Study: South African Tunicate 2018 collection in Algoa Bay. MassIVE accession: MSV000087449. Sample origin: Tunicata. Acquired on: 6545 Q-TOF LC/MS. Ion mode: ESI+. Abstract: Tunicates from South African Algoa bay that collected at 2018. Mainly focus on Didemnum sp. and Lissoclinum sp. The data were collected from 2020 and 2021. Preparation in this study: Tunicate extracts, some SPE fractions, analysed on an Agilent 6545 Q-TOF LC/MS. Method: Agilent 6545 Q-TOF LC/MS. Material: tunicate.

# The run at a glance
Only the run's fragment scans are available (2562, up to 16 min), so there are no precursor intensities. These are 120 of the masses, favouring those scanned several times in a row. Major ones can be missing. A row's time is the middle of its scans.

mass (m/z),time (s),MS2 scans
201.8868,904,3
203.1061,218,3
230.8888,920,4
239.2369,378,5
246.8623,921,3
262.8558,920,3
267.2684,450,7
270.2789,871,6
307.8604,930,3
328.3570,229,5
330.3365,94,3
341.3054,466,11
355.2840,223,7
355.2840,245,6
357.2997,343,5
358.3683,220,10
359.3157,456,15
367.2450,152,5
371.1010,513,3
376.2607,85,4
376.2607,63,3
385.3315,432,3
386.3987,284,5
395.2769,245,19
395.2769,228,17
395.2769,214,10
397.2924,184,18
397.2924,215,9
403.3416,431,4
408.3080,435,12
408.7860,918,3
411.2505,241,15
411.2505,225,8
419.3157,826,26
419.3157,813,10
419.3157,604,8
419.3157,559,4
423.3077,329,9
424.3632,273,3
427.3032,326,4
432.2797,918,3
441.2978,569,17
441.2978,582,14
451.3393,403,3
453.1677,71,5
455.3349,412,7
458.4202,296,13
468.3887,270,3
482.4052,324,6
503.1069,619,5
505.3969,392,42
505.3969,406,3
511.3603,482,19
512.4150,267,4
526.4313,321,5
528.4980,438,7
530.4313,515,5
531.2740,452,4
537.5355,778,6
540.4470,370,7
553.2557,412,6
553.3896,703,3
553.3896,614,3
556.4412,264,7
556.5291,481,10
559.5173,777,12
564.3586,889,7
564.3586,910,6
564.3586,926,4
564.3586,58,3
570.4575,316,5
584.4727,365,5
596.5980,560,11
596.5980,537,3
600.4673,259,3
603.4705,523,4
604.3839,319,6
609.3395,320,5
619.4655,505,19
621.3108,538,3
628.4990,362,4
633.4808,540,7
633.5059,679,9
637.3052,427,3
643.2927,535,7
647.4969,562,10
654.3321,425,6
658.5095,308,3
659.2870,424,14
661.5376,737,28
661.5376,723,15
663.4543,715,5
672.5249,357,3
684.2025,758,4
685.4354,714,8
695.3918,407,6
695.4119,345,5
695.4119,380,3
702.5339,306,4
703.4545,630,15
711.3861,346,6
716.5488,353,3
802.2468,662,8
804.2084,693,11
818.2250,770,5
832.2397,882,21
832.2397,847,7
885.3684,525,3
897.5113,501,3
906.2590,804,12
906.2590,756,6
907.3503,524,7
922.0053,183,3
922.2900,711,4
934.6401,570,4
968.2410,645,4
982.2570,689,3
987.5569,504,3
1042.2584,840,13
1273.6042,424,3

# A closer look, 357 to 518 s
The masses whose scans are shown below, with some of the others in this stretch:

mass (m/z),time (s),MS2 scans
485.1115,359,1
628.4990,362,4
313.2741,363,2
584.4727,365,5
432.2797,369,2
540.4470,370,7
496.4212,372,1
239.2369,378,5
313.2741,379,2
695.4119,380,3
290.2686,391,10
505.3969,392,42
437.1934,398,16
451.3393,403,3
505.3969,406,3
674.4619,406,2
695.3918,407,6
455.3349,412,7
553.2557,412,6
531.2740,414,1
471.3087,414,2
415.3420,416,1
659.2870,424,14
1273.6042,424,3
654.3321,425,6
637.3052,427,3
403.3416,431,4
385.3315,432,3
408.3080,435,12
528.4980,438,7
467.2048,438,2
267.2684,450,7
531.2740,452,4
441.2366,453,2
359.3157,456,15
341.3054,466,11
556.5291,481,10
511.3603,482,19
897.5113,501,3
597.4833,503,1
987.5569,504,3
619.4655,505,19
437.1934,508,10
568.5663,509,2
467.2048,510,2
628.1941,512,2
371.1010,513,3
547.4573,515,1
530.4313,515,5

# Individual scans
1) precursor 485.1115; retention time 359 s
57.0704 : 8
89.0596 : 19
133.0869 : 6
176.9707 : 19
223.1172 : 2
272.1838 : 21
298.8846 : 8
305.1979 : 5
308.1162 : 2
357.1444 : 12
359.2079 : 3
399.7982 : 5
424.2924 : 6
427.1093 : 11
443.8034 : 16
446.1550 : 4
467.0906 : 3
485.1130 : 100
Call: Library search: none. No confident formula. Low-mass fragments fit 89.0596 C4H9O2+, 57.0704 C4H9+. Commonly read as 89.0596 (polyethylene glycol unit), though other structures fit.

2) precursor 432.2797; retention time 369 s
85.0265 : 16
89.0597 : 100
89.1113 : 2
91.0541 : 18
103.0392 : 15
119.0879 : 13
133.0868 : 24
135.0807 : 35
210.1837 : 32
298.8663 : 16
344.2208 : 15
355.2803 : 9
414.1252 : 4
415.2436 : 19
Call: Likely Nonaethylene glycol, OCCOCCOCCOCCOCCOCCOCCOCCOCCO (C18H38O10, [M+NH4]+). Class: Organooxygen compounds. This scan alone may not settle the call.
Assigned peaks:
m/z 89.0597 C4H9O2+
m/z 91.0541 C7H7+
m/z 103.0392 C4H7O3+
m/z 135.0807 C9H11O+
Chance of each structure for C18H38O10 [M+NH4]+:
Nonaethylene glycol, OCCOCCOCCOCCOCCOCCOCCOCCOCCO (77%)
none of these (23%)

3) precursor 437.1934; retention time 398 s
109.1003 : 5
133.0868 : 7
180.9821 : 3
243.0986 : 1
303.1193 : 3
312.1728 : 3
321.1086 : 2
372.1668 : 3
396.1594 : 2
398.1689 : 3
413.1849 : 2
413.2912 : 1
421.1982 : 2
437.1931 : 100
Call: Tentative composition C24H30NaO6+. This scan alone may not settle the call.

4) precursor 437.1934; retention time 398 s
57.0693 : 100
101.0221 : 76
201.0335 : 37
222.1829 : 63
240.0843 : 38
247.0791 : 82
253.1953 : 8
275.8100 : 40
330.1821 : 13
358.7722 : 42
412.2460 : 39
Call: Tentative composition C24H30NaO6+. This scan alone may not settle the call. Some main peaks are unassigned, so the spectrum may be mixed.

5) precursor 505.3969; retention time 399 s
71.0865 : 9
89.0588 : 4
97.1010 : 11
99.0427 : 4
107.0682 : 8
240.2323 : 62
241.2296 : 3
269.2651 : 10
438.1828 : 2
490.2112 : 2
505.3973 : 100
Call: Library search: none. No confident formula. Low-mass fragments fit 97.1010 C7H13+, 89.0588 C4H9O2+.

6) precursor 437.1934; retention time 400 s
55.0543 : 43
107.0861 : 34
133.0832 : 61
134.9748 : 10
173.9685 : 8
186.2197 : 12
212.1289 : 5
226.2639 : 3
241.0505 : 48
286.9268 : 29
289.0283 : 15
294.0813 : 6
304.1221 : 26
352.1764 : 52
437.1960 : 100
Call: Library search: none. No confident formula. Low-mass fragments fit 107.0861 C8H11+, 55.0543 C4H7+.

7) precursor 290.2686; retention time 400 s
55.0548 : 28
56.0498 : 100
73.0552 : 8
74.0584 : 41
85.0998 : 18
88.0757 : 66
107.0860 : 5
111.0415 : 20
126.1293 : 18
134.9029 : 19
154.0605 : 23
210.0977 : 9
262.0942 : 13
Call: Tentative composition C16H36NO3+.
Assigned peaks:
m/z 55.0548 C4H7+
m/z 56.0498 C3H6N+
m/z 88.0757 C4H10NO+
m/z 107.0860 C8H11+

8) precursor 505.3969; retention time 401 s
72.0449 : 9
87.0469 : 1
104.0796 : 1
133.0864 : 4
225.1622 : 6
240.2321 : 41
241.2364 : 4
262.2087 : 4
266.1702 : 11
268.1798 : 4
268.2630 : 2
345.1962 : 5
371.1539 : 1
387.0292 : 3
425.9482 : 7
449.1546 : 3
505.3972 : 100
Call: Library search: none. No confident formula. Low-mass fragments fit 133.0864 C6H13O3+, 72.0449 C3H6NO+.

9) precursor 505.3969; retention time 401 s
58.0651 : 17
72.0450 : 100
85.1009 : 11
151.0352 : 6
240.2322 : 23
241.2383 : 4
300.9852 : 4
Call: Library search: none. No confident formula. Low-mass fragments fit 85.1009 C6H13+, 72.0450 C3H6NO+, 58.0651 C3H8N+.

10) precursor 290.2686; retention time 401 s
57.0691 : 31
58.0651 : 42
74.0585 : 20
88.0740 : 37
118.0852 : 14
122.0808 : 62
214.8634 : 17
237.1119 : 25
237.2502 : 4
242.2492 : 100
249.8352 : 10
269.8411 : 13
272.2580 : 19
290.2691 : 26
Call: Ion C16H36NO3+, likely [M+H]+ of C16H35NO3; structure open.

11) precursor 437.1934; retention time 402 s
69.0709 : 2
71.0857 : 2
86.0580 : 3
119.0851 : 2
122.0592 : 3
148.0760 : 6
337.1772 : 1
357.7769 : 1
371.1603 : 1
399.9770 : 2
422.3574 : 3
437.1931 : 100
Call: Tentative composition C24H30NaO6+. This scan alone may not settle the call.

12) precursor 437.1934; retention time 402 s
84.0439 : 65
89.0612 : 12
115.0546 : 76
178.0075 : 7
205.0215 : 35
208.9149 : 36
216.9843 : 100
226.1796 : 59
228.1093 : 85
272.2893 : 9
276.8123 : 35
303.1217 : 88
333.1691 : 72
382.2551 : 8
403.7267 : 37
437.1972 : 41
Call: Tentative composition C24H30NaO6+. This scan alone may not settle the call. Some main peaks are unassigned, so the spectrum may be mixed.

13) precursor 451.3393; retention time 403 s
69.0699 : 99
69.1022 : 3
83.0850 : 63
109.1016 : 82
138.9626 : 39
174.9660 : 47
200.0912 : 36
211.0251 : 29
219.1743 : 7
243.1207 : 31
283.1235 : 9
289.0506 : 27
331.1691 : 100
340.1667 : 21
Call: Tentative composition C25H48NaO5+. This scan alone may not settle the call.

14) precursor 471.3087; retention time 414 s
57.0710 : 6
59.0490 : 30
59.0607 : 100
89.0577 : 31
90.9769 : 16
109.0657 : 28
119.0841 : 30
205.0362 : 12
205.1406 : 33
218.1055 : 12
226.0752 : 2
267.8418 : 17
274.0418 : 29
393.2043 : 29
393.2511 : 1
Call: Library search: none. No confident formula. Low-mass fragments fit 59.0607 C2H7N2+, 59.0490 C3H7O+.

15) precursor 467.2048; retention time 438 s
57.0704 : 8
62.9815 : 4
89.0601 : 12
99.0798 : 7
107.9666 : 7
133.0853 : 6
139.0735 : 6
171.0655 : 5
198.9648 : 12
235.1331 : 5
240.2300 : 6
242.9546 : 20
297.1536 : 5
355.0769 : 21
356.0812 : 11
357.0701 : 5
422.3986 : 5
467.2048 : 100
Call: Tentative composition C25H32NaO7+.

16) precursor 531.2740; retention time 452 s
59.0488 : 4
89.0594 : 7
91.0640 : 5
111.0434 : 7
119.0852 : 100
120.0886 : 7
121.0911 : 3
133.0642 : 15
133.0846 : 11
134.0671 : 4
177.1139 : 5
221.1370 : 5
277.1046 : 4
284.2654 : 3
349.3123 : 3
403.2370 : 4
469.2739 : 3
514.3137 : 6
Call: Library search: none. No confident formula. Low-mass fragments fit 119.0852 C9H11+, 89.0594 C4H9O2+.

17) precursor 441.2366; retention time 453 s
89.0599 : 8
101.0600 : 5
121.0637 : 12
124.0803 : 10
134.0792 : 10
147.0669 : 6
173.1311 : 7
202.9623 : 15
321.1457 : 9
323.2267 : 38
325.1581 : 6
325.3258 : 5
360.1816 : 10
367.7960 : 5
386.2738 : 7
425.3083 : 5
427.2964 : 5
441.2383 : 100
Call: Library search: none. No confident formula. Low-mass fragments fit 101.0600 C5H9O2+, 89.0599 C4H9O2+. Commonly read as 89.0599 (polyethylene glycol unit), though other structures fit.

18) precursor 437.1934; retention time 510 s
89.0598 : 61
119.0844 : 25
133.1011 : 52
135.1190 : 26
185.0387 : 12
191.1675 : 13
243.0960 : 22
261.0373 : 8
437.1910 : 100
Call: Tentative composition C24H30NaO6+. This scan alone may not settle the call.
Assigned peaks:
m/z 133.1011 C10H13+
m/z 261.0373 C11H10NaO6+ (C13H20 lost)
m/z 437.1910 precursor
Chance of each structure for C24H30O6 [M+Na]+:
Eplerenone, COC(=O)C1CC2=CC(=O)CCC2(C)C23OC2CC2(C)C(CCC24CCC(=O)O4)C13 (30%)
none of these (70%)

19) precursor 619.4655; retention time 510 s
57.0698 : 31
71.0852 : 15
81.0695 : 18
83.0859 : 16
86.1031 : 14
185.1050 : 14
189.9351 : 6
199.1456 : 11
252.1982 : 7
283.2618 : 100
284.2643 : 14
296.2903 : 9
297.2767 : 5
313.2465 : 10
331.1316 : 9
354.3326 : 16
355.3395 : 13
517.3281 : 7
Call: Ion C34H64N2NaO6+, likely [M+Na]+ of C34H64N2O6; structure open. This scan alone may not settle the call.
Assigned peaks:
m/z 57.0698 C4H9+
m/z 71.0852 C5H11+
m/z 81.0695 C6H9+
m/z 83.0859 C6H11+
m/z 185.1050 C10H14N2Na+
m/z 283.2618 C18H35O2+

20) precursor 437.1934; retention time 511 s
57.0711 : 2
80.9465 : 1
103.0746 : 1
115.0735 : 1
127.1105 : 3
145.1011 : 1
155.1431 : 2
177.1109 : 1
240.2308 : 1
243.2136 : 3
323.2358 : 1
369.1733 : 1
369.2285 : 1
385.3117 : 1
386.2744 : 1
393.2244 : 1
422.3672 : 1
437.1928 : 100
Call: Tentative composition C24H30NaO6+. This scan alone may not settle the call.

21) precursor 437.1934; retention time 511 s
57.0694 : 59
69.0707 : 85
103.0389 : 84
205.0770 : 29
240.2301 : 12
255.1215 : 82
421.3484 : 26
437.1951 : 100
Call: Tentative composition C24H30NaO6+. This scan alone may not settle the call.
Assigned peaks:
m/z 57.0694 C4H9+
m/z 69.0707 C5H9+
m/z 103.0389 C4H7O3+
m/z 255.1215 C13H19O5+ (C11H11NaO lost)
m/z 437.1951 precursor

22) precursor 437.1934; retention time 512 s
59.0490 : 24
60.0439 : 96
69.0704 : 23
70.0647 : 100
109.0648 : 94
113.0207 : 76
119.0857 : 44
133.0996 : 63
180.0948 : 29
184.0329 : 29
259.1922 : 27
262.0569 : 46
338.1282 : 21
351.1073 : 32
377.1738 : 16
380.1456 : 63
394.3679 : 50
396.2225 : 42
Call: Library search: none. No confident formula. Low-mass fragments fit 119.0857 C9H11+, 109.0648 C7H9O+, 70.0647 C4H8N+, 69.0704 C5H9+, 60.0439 C2H6NO+, 59.0490 C3H7O+. Commonly read as 70.0647 (proline immonium), though other structures fit.

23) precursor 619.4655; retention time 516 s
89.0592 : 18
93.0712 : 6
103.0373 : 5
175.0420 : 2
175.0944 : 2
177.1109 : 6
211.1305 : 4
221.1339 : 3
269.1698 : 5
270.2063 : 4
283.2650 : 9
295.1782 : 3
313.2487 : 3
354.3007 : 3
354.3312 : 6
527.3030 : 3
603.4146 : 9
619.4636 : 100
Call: Tentative composition C34H64N2NaO6+. This scan alone may not settle the call.

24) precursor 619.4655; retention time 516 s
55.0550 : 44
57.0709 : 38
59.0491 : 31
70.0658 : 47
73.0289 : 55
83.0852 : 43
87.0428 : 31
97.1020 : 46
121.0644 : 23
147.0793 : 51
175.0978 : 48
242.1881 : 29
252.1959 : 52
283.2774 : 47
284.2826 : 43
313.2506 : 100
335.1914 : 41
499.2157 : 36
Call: Ion C34H64N2NaO6+, likely [M+Na]+ of C34H64N2O6; structure open. This scan alone may not settle the call.
Assigned peaks:
m/z 55.0550 C4H7+
m/z 59.0491 C3H7O+
m/z 70.0658 C4H8N+
m/z 73.0289 C3H5O2+
m/z 83.0852 C6H11+
m/z 97.1020 C7H13+
m/z 121.0644 C8H9O+
m/z 147.0793 C10H11O+
m/z 242.1881 C15H25NNa+
m/z 252.1959 C15H26NO2+

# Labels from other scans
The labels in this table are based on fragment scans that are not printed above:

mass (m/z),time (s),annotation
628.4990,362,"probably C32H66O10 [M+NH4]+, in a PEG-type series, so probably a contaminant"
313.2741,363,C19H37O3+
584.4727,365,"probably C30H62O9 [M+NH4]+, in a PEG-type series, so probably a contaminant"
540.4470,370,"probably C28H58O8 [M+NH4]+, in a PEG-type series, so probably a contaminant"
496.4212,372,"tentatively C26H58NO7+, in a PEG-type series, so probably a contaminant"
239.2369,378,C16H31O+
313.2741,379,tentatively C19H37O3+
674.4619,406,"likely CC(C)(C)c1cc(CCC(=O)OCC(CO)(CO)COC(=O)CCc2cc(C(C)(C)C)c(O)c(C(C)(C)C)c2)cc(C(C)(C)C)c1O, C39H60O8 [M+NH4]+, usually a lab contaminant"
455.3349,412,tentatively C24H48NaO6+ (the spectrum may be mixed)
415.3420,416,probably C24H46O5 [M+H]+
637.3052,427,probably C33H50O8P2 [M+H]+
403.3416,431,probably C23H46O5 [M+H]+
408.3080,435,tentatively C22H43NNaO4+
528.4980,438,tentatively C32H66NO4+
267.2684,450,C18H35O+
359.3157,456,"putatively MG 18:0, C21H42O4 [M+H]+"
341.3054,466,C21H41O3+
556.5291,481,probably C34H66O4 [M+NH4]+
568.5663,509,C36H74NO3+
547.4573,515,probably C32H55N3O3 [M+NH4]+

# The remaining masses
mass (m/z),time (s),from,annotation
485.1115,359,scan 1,no label
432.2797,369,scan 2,"likely Nonaethylene glycol, C18H38O10 [M+NH4]+, usually a lab contaminant"
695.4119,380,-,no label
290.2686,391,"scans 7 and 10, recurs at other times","probably C16H35NO3 [M+H]+ (perhaps background, or a peak's tail)"
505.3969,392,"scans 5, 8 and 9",no label
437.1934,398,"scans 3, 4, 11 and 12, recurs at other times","tentatively C24H30NaO6+ (perhaps background, or a peak's tail)"
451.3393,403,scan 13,tentatively C25H48NaO5+
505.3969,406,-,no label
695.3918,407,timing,"probably [M+K]+ of the molecule that gives 674.4619 (C39H60O8), usually a lab contaminant"
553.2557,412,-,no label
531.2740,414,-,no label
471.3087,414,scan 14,no label
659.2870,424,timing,probably [M+Na]+ of the molecule that gives 637.3052 (C33H50O8P2)
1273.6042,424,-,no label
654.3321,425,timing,probably [M+NH4]+ of the molecule that gives 637.3052 (C33H50O8P2)
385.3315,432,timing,probably [M+H-H2O]+ of the molecule that gives 403.3416 (C23H46O5)
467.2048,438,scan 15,tentatively C25H32NaO7+
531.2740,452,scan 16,no label
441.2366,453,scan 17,no label
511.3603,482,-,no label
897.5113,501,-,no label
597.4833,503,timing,probably [M+H]+ of the molecule that gives 619.4655 (C34H64N2O6)
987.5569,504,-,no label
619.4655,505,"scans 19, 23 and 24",probably C34H64N2O6 [M+Na]+
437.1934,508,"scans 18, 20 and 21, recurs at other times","tentatively C24H30NaO6+ (perhaps background, or a peak's tail)"
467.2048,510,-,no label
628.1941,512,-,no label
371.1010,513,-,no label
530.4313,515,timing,probably [M+H]+ of the molecule that gives 547.4573 (C32H55N3O3)

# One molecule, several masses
- At 406 s, 2 masses probably come from one molecule, likely CC(C)(C)c1cc(CCC(=O)OCC(CO)(CO)COC(=O)CCc2cc(C(C)(C)C)c(O)c(C(C)(C)C)c2)cc(C(C)(C)C)c1O (C39H60O8), usually a lab contaminant: 674.4619 [M+NH4]+ and 695.3918 [M+K]+.
- At 427 s, 3 masses probably come from one molecule, C33H50O8P2: 637.3052 [M+H]+, 659.2870 [M+Na]+ and 654.3321 [M+NH4]+.
- At 431 s, 2 masses probably come from one molecule, C23H46O5: 403.3416 [M+H]+ and 385.3315 [M+H-H2O]+.
- At 505 s, 2 masses probably come from one molecule, C34H64N2O6: 619.4655 [M+Na]+ and 597.4833 [M+H]+.
- At 515 s, 2 masses probably come from one molecule, C32H55N3O3: 547.4573 [M+NH4]+ and 530.4313 [M+H]+.